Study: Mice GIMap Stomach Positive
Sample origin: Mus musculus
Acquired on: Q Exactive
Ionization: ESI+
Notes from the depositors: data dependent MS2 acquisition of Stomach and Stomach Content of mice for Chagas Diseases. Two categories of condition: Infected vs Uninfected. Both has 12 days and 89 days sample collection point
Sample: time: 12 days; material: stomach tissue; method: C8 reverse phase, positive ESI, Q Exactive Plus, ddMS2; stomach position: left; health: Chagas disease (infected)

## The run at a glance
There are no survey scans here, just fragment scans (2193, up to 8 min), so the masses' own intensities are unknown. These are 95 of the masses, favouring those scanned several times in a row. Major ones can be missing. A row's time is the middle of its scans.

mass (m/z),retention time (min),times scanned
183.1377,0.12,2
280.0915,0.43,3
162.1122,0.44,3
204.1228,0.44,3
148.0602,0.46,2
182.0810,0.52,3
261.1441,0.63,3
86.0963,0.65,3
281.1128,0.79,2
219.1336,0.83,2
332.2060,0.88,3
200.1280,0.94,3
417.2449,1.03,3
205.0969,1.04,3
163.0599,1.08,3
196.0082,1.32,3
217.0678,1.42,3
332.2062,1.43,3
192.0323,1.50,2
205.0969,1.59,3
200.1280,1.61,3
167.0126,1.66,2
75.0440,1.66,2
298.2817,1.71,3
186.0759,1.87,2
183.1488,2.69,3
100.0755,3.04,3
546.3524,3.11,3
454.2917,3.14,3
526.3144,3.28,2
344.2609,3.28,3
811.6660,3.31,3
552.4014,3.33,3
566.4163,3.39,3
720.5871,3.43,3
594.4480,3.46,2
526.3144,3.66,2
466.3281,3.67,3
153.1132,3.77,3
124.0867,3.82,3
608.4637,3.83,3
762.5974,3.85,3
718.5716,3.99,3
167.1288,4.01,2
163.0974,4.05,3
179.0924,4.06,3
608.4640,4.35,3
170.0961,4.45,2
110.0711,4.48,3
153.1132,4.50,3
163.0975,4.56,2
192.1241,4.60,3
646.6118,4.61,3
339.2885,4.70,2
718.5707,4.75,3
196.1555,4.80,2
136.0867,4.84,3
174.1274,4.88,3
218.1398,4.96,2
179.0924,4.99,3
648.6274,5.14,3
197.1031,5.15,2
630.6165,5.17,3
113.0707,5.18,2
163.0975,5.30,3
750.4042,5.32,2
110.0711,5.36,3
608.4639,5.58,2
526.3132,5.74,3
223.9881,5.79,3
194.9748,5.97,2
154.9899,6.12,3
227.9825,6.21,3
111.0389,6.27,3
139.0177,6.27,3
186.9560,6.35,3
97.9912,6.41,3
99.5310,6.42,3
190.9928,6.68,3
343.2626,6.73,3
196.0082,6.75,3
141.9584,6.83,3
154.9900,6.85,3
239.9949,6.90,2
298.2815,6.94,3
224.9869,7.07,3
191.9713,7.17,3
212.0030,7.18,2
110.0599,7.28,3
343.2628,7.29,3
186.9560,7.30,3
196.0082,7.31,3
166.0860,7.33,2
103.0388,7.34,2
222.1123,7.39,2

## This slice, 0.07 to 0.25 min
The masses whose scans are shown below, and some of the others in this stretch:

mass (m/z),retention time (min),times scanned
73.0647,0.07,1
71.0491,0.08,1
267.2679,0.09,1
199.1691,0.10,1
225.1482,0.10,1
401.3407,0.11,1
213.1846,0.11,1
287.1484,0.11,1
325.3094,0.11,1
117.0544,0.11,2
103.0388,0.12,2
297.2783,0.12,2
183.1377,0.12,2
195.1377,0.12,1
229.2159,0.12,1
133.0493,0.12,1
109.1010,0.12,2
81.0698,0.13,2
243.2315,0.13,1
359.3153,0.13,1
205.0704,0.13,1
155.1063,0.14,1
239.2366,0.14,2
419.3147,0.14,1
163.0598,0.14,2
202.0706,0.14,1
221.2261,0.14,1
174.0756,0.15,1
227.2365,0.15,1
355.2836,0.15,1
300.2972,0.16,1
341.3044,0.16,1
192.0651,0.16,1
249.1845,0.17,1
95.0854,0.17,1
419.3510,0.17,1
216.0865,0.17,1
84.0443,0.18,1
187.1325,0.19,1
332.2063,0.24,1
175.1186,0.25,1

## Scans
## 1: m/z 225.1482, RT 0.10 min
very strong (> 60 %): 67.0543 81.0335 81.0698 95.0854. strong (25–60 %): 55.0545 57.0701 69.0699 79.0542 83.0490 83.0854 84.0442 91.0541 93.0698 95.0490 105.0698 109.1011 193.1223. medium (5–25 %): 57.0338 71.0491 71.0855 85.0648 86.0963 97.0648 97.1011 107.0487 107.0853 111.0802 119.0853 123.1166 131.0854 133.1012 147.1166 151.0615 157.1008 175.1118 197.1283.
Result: Losses from the precursor: CH4O to 193.1223. Small ions: 147.1166 C11H15+, 133.1012 C10H13+, 123.1166 C9H15+, 119.0853 C9H11+, 111.0802 C7H11O+, 109.1011 C8H13+, 107.0853 C8H11+, 107.0487 C7H7O+, 105.0698 C8H9+, 97.1011 C7H13+, 97.0648 C6H9O+, 95.0854 C7H11+, 95.0490 C6H7O+, 93.0698 C7H9+, 91.0541 C7H7+, 86.0963 C5H12N+, 85.0648 C5H9O+, 83.0854 C6H11+, 83.0490 C5H7O+, 81.0698 C6H9+, 81.0335 C5H5O+, 79.0542 C6H7+, 71.0855 C5H11+, 71.0491 C4H7O+, 69.0699 C5H9+, 67.0543 C5H7+, 57.0701 C4H9+, 57.0338 C3H5O+, 55.0545 C4H7+.

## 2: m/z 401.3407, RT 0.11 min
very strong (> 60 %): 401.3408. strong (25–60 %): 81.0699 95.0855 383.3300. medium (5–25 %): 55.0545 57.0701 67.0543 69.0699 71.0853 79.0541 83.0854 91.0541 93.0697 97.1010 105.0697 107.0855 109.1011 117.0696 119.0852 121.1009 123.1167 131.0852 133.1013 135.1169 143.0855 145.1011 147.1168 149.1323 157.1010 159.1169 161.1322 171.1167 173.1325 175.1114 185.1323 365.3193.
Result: Likely 7-Oxocholesterol, CC(C)CCCC(C)C1CCC2C3C(=O)C=C4CC(O)CCC4(C)C3CCC12C or a close isomer (C27H44O2, [M+H]+).
Peak assignments:
- m/z 55.0545 C4H7+
- m/z 57.0701 C4H9+
- m/z 67.0543 C5H7+
- m/z 69.0699 C5H9+
- m/z 71.0853 C5H11+
- m/z 79.0541 C6H7+
- m/z 81.0699 C6H9+
- m/z 83.0854 C6H11+
- m/z 91.0541 C7H7+
- m/z 93.0697 C7H9+
- m/z 95.0855 C7H11+
- m/z 97.1010 C7H13+
- m/z 105.0697 C8H9+
- m/z 107.0855 C8H11+
- m/z 109.1011 C8H13+
- m/z 117.0696 C9H9+
- m/z 119.0852 C9H11+
- m/z 121.1009 C9H13+
- m/z 123.1167 C9H15+
- m/z 131.0852 C10H11+
- m/z 133.1013 C10H13+
- m/z 135.1169 C10H15+
- m/z 143.0855 C11H11+
- m/z 145.1011 C11H13+
- m/z 147.1168 C11H15+
- m/z 149.1323 C11H17+
- m/z 157.1010 C12H13+
- m/z 159.1169 C12H15+
- m/z 161.1322 C12H17+
- m/z 171.1167 C13H15+
- m/z 173.1325 C13H17+
- m/z 175.1114 C12H15O+
- m/z 185.1323 C14H17+
- m/z 365.3193 C27H41+
- m/z 383.3300 C27H43O+
- m/z 401.3408 precursor
Chance of each structure for C27H44O2 [M+H]+:
- 7-Oxocholesterol, CC(C)CCCC(C)C1CCC2C3C(=O)C=C4CC(O)CCC4(C)C3CCC12C 34%
- CC(C)CCCC(C)C1CCC2C3C(=O)C4OC45CCCCC5(C)C3CCC12C 6%
- CC(C)CCCC(C)C1CCC2C3C(C=O)=C4CC(O)CCC4(C)C3CCC12C 4%
- CC(C)CCCC(C)C1CCC2C3C(=O)C=C4CCCC(O)C4(C)C3CCC12C 4%
- CC(C)CCCC(C)C1CCC2C3=C(CCC21C)C1(C)CCC(O)CC1C(=O)C3 (in silico) 3%
- none of these 49%

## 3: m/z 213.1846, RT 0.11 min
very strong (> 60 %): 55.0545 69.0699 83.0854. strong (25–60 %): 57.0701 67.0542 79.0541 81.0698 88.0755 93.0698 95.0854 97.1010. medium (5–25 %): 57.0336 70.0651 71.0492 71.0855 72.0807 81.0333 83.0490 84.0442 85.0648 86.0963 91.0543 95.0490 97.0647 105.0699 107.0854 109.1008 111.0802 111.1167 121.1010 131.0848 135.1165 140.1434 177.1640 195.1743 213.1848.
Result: Losses from the precursor: 2 H2O to 177.1640. Small ions: 140.1434 C9H18N+, 111.1167 C8H15+, 111.0802 C7H11O+, 109.1008 C8H13+, 97.1010 C7H13+, 97.0647 C6H9O+, 95.0854 C7H11+, 85.0648 C5H9O+, 83.0854 C6H11+, 83.0490 C5H7O+, 81.0698 C6H9+, 71.0855 C5H11+, 71.0492 C4H7O+, 69.0699 C5H9+, 67.0542 C5H7+, 57.0701 C4H9+, 57.0336 C3H5O+, 55.0545 C4H7+.

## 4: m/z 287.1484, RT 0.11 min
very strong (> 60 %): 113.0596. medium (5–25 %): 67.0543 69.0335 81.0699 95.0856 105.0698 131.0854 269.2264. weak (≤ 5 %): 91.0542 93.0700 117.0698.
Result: [M+H]+ of C14H22O6; a weak lead is C=C(C)C(=O)OCCOCCOCCOC(=O)C(=C)C or something close to it.
Peak assignments:
- m/z 67.0543 C5H7+
- m/z 69.0335 C4H5O+
- m/z 81.0699 C6H9+
- m/z 91.0542 C7H7+
- m/z 93.0700 C7H9+
- m/z 95.0856 C7H11+
- m/z 105.0698 C8H9+
- m/z 113.0596 C6H9O2+
- m/z 117.0698 C9H9+
- m/z 131.0854 C10H11+
Chance of each structure for C14H22O6 [M+H]+:
- C=C(C)C(=O)OCCOCCOCCOC(=O)C(=C)C 43%
- none of these 57%

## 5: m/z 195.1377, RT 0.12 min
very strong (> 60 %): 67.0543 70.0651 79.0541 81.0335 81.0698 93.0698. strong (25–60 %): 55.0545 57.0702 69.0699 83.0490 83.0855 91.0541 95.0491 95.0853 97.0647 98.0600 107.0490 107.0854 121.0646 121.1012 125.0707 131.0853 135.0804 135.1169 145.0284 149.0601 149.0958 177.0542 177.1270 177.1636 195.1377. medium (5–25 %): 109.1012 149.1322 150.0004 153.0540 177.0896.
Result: Losses from the precursor: H2O to 177.1270, CH2O2 to 149.1322, C2H6O to 149.0958, C2H4O2 to 135.1169. Small ions: 149.1322 C11H17+, 149.0958 C10H13O+, 135.1169 C10H15+, 135.0804 C9H11O+, 125.0707 C6H9N2O+, 121.1012 C9H13+, 121.0646 C8H9O+, 109.1012 C8H13+, 107.0854 C8H11+, 107.0490 C7H7O+, 97.0647 C6H9O+, 95.0853 C7H11+, 95.0491 C6H7O+, 93.0698 C7H9+, 91.0541 C7H7+, 83.0855 C6H11+, 83.0490 C5H7O+, 81.0698 C6H9+, 81.0335 C5H5O+, 79.0541 C6H7+, 69.0699 C5H9+, 67.0543 C5H7+, 57.0702 C4H9+, 55.0545 C4H7+.

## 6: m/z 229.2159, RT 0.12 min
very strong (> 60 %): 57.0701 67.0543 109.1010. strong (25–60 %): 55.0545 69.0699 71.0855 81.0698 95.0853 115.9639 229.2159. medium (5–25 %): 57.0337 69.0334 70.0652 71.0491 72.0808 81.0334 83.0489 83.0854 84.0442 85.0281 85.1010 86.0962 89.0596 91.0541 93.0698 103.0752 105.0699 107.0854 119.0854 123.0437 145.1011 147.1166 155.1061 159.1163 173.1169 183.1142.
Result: Small ions: 103.0752 C5H11O2+, 89.0596 C4H9O2+, 85.1010 C6H13+, 83.0854 C6H11+, 71.0855 C5H11+, 71.0491 C4H7O+, 69.0699 C5H9+, 57.0701 C4H9+, 57.0337 C3H5O+, 55.0545 C4H7+.

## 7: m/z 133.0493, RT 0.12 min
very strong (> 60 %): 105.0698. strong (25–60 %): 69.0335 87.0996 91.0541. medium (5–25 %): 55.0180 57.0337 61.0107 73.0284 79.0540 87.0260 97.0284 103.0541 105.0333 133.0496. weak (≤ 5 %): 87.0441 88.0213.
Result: Ion formula probably C5H9O4+. Much of the strong signal is not assigned to this ion.

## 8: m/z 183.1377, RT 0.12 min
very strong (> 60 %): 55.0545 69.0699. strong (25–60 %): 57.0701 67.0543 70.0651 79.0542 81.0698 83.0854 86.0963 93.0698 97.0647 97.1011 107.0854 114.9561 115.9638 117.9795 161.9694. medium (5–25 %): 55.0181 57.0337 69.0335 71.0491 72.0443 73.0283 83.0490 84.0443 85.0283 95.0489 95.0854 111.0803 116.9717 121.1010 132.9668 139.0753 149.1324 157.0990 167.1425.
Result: Small ions: 167.1425 C11H19O+, 149.1324 C11H17+, 139.0753 C8H11O2+, 121.1010 C9H13+, 111.0803 C7H11O+, 107.0854 C8H11+, 97.1011 C7H13+, 97.0647 C6H9O+, 95.0854 C7H11+, 95.0489 C6H7O+, 93.0698 C7H9+, 85.0283 C4H5O2+, 83.0854 C6H11+, 83.0490 C5H7O+, 81.0698 C6H9+, 79.0542 C6H7+, 73.0283 C3H5O2+, 71.0491 C4H7O+, 69.0699 C5H9+, 69.0335 C4H5O+, 67.0543 C5H7+, 57.0701 C4H9+, 57.0337 C3H5O+, 55.0545 C4H7+, 55.0181 C3H3O+.

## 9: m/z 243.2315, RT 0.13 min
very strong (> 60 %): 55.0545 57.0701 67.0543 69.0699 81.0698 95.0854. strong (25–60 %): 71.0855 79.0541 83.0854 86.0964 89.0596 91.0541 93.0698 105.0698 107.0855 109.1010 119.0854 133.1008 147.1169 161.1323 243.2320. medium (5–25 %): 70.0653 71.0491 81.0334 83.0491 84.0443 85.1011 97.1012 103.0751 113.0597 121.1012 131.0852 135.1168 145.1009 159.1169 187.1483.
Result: Small ions: 103.0751 C5H11O2+, 97.1012 C7H13+, 89.0596 C4H9O2+, 85.1011 C6H13+, 83.0854 C6H11+, 71.0855 C5H11+, 71.0491 C4H7O+, 69.0699 C5H9+, 57.0701 C4H9+, 55.0545 C4H7+.

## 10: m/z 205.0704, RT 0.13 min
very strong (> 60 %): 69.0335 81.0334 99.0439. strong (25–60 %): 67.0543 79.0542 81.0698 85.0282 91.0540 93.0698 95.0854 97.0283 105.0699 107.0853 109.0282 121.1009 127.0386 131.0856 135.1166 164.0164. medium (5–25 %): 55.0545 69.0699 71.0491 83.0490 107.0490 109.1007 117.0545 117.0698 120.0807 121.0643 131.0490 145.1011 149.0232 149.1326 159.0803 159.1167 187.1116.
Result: Tentative formulas, best first: C8H13O6+ 0.60. Assuming C8H13O6+: peaks explained: 127.0386 C6H7O3+, 117.0545 C5H9O3+, 109.0282 C6H5O2+, 107.0490 C7H7O+, 99.0439 C5H7O2+, 97.0283 C5H5O2+, 93.0698 C7H9+, 91.0540 C7H7+, 85.0282 C4H5O2+, 83.0490 C5H7O+, 81.0698 C6H9+, 81.0334 C5H5O+, 79.0542 C6H7+, 71.0491 C4H7O+, 69.0699 C5H9+, 69.0335 C4H5O+, 67.0543 C5H7+, 55.0545 C4H7+.

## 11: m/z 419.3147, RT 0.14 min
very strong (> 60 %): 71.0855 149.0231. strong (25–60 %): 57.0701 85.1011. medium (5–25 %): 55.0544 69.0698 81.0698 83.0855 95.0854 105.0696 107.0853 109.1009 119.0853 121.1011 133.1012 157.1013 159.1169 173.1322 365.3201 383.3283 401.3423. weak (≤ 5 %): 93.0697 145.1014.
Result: [M+H]+ of C26H42O4; a weak lead is Diisononyl phthalate, CC(C)CCCCCCOC(=O)c1ccccc1C(=O)OCCCCCCC(C)C or something close to it.
Peak assignments:
- m/z 55.0544 C4H7+
- m/z 57.0701 C4H9+
- m/z 69.0698 C5H9+
- m/z 71.0855 C5H11+
- m/z 81.0698 C6H9+
- m/z 83.0855 C6H11+
- m/z 85.1011 C6H13+
- m/z 93.0697 C7H9+
- m/z 95.0854 C7H11+
- m/z 105.0696 C8H9+
- m/z 107.0853 C8H11+
- m/z 109.1009 C8H13+
- m/z 119.0853 C9H11+
- m/z 121.1011 C9H13+
- m/z 133.1012 C10H13+
- m/z 145.1014 C11H13+
- m/z 149.0231 C8H5O3+
- m/z 157.1013 C12H13+
- m/z 159.1169 C12H15+
- m/z 173.1322 C13H17+

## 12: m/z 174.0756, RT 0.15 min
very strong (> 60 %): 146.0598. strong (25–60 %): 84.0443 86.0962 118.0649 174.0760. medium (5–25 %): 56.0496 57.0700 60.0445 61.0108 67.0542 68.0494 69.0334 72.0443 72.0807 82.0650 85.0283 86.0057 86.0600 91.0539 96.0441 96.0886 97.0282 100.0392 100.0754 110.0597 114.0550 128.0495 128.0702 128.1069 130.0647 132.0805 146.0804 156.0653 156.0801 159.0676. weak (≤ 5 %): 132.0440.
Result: Composition C7H12NO4+; not identified further.

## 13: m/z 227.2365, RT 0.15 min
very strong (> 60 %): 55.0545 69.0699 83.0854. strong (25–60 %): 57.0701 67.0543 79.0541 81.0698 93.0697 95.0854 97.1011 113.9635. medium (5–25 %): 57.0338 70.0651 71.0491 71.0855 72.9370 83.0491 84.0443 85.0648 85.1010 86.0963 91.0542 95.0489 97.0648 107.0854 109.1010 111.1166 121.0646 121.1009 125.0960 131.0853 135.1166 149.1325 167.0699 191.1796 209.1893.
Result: Small ions: 111.1166 C8H15+, 97.1011 C7H13+, 85.1010 C6H13+, 85.0648 C5H9O+, 83.0854 C6H11+, 71.0855 C5H11+, 71.0491 C4H7O+, 69.0699 C5H9+, 57.0701 C4H9+, 57.0338 C3H5O+, 55.0545 C4H7+.

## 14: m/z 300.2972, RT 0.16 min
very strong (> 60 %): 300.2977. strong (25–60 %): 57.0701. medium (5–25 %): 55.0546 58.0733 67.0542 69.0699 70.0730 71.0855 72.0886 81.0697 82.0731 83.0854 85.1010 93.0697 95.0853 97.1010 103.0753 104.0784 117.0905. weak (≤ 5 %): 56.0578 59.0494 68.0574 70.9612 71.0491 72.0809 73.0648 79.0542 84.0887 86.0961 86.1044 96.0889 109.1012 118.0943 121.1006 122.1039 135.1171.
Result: Likely formula C19H38O2 ([M+H]+, ion C19H39O2+). The selected precursor is its M+1 isotope peak.

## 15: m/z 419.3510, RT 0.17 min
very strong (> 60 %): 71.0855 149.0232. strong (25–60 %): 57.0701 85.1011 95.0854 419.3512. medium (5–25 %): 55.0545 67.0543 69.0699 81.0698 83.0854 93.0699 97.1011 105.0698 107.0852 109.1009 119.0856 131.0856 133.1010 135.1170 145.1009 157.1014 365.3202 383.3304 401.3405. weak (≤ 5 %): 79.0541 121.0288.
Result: Likely formula C27H46O3 ([M+H]+, ion C27H47O3+). Class: Steroids and steroid derivatives.
Peak assignments:
- m/z 55.0545 C4H7+
- m/z 57.0701 C4H9+
- m/z 67.0543 C5H7+
- m/z 69.0699 C5H9+
- m/z 71.0855 C5H11+
- m/z 79.0541 C6H7+
- m/z 81.0698 C6H9+
- m/z 83.0854 C6H11+
- m/z 85.1011 C6H13+
- m/z 93.0699 C7H9+
- m/z 95.0854 C7H11+
- m/z 97.1011 C7H13+
- m/z 105.0698 C8H9+
- m/z 107.0852 C8H11+
- m/z 109.1009 C8H13+
- m/z 119.0856 C9H11+
- m/z 121.0288 C7H5O2+
- m/z 131.0856 C10H11+
- m/z 133.1010 C10H13+
- m/z 135.1170 C10H15+
- m/z 145.1009 C11H13+
- m/z 157.1014 C12H13+
- m/z 365.3202 C27H41+
- m/z 383.3304 C27H43O+
- m/z 401.3405 C27H45O2+
- m/z 419.3512 precursor
Chance of each structure for C27H46O3 [M+H]+:
- 7alpha,25-dihydroxycholesterol, CC(CCCC(C)(C)O)C1CCC2C3C(O)C=C4CC(O)CCC4(C)C3CCC12C 25%
- CC(C)CCCC(C)C1CCC2C3CC(=O)C4CC(O)C(O)CC4(C)C3CCC12C 8%
- CC(C)CCCC(C)C1CCC2C3CC4OC45C(O)C(O)CCC5(C)C3CCC12C 7%
- CC(C)CCCC(C)C1CCC2C3C(O)C=C4CC(O)C(O)CC4(C)C3CCC12C 6%
- CC(C)CCCC(C)C1CCC2C3CC(=O)C4C(O)C(O)CCC4(C)C3CCC12C 5%
- none of these 49%

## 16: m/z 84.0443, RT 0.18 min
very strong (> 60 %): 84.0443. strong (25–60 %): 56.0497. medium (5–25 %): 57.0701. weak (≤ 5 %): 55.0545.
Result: Likely formula C4H5NO ([M+H]+, ion C4H6NO+).
Peak assignments:
- m/z 56.0497 C3H6N+
- m/z 84.0443 precursor

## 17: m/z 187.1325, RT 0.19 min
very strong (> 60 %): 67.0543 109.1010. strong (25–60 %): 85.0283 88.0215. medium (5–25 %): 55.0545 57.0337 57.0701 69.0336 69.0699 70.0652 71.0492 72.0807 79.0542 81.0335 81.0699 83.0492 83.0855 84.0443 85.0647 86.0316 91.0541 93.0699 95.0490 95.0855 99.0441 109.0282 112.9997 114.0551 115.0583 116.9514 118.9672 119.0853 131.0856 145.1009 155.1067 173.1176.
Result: Losses from the precursor: CH4O to 155.1067. Small ions: 173.1176 C9H17O3+, 155.1067 C9H15O2+, 114.0551 C5H8NO2+, 109.1010 C8H13+, 99.0441 C5H7O2+, 95.0855 C7H11+, 85.0647 C5H9O+, 85.0283 C4H5O2+, 83.0855 C6H11+, 83.0492 C5H7O+, 81.0699 C6H9+, 71.0492 C4H7O+, 69.0699 C5H9+, 69.0336 C4H5O+, 67.0543 C5H7+, 57.0701 C4H9+, 57.0337 C3H5O+, 55.0545 C4H7+.

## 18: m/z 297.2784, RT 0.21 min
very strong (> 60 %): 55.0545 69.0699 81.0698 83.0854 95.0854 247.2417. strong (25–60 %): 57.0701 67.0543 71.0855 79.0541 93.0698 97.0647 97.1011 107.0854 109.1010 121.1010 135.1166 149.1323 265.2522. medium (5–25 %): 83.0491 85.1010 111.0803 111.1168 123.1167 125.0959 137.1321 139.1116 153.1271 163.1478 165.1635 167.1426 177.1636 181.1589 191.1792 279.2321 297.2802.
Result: A weak lead: FA 18:1 methyl ester, C19H36O2, [M+H]+.
Peak assignments:
- m/z 55.0545 C4H7+
- m/z 57.0701 C4H9+
- m/z 67.0543 C5H7+
- m/z 69.0699 C5H9+
- m/z 71.0855 C5H11+
- m/z 79.0541 C6H7+
- m/z 81.0698 C6H9+
- m/z 83.0491 C5H7O+
- m/z 83.0854 C6H11+
- m/z 85.1010 C6H13+
- m/z 93.0698 C7H9+
- m/z 95.0854 C7H11+
- m/z 97.0647 C6H9O+
- m/z 97.1011 C7H13+
- m/z 107.0854 C8H11+
- m/z 109.1010 C8H13+
- m/z 111.0803 C7H11O+
- m/z 111.1168 C8H15+
- m/z 121.1010 C9H13+
- m/z 123.1167 C9H15+
- m/z 125.0959 C8H13O+
- m/z 135.1166 C10H15+
- m/z 137.1321 C10H17+
- m/z 139.1116 C9H15O+
- m/z 149.1323 C11H17+
- m/z 153.1271 C10H17O+
- m/z 163.1478 C12H19+
- m/z 165.1635 C12H21+
- m/z 167.1426 C11H19O+
- m/z 181.1589 C12H21O+
- m/z 247.2417 C18H31+
- m/z 265.2522 C18H33O+
- m/z 297.2802 precursor

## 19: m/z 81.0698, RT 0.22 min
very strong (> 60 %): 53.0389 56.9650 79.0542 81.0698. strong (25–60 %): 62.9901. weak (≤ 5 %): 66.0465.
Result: Composition C6H9+; not identified further. May be an in-source fragment.

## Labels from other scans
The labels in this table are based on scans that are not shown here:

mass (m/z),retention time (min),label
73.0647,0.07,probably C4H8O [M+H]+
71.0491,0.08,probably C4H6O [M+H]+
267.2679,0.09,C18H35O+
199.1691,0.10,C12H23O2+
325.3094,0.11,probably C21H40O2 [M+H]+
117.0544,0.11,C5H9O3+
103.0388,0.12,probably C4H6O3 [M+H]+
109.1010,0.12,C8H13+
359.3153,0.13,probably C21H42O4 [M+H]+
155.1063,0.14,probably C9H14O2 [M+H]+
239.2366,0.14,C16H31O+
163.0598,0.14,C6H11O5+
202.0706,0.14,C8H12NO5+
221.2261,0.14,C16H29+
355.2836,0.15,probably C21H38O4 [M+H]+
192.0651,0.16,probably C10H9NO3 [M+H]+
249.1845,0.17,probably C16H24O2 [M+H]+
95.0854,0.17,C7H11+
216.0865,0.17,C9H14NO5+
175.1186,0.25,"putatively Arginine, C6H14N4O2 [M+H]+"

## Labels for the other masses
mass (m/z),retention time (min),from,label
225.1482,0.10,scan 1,unknown
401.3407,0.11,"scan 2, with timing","likely 7-Oxocholesterol or an isomer, C27H44O2 [M+H]+, though it may just be [M+H-H2O]+ of the molecule that gives 419.3510 (C27H46O3)"
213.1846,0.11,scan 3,unknown
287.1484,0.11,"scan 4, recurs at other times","tentatively C=C(C)C(=O)OCCOCCOCCOC(=O)C(=C)C or an isomer, C14H22O6 [M+H]+, usually a lab contaminant (perhaps background, or a peak's tail)"
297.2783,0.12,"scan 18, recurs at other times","tentatively FA 18:1 methyl ester, C19H36O2 [M+H]+ (perhaps background, or a peak's tail)"
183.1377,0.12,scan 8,unknown
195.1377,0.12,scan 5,unknown
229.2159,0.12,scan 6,unknown
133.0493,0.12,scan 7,tentatively C5H9O4+ (the spectrum may be mixed)
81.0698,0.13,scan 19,probably C6H9+
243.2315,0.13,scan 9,unknown
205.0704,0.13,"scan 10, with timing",probably [2M+H]+ of the molecule that gives 103.0388 (C4H6O3)
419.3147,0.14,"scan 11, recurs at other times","tentatively Diisononyl phthalate or an isomer, C26H42O4 [M+H]+, usually a lab contaminant (perhaps background, or a peak's tail)"
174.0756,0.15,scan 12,probably C7H12NO4+
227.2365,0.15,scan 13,unknown
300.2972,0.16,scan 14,perhaps an isotope peak of C19H39O2+
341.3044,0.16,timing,probably [M+H-H2O]+ of the molecule that gives 359.3153 (C21H42O4)
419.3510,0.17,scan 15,probably C27H46O3 [M+H]+
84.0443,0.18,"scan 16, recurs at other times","probably C4H5NO [M+H]+ (perhaps background, or a peak's tail)"
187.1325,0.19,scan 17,unknown
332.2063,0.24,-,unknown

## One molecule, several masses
- At 0.12 min, 2 masses probably come from one molecule, C4H6O3: 103.0388 [M+H]+ and 205.0704 [2M+H]+.
- At 0.13 min, 2 masses probably come from one molecule, C21H42O4: 359.3153 [M+H]+ and 341.3044 [M+H-H2O]+.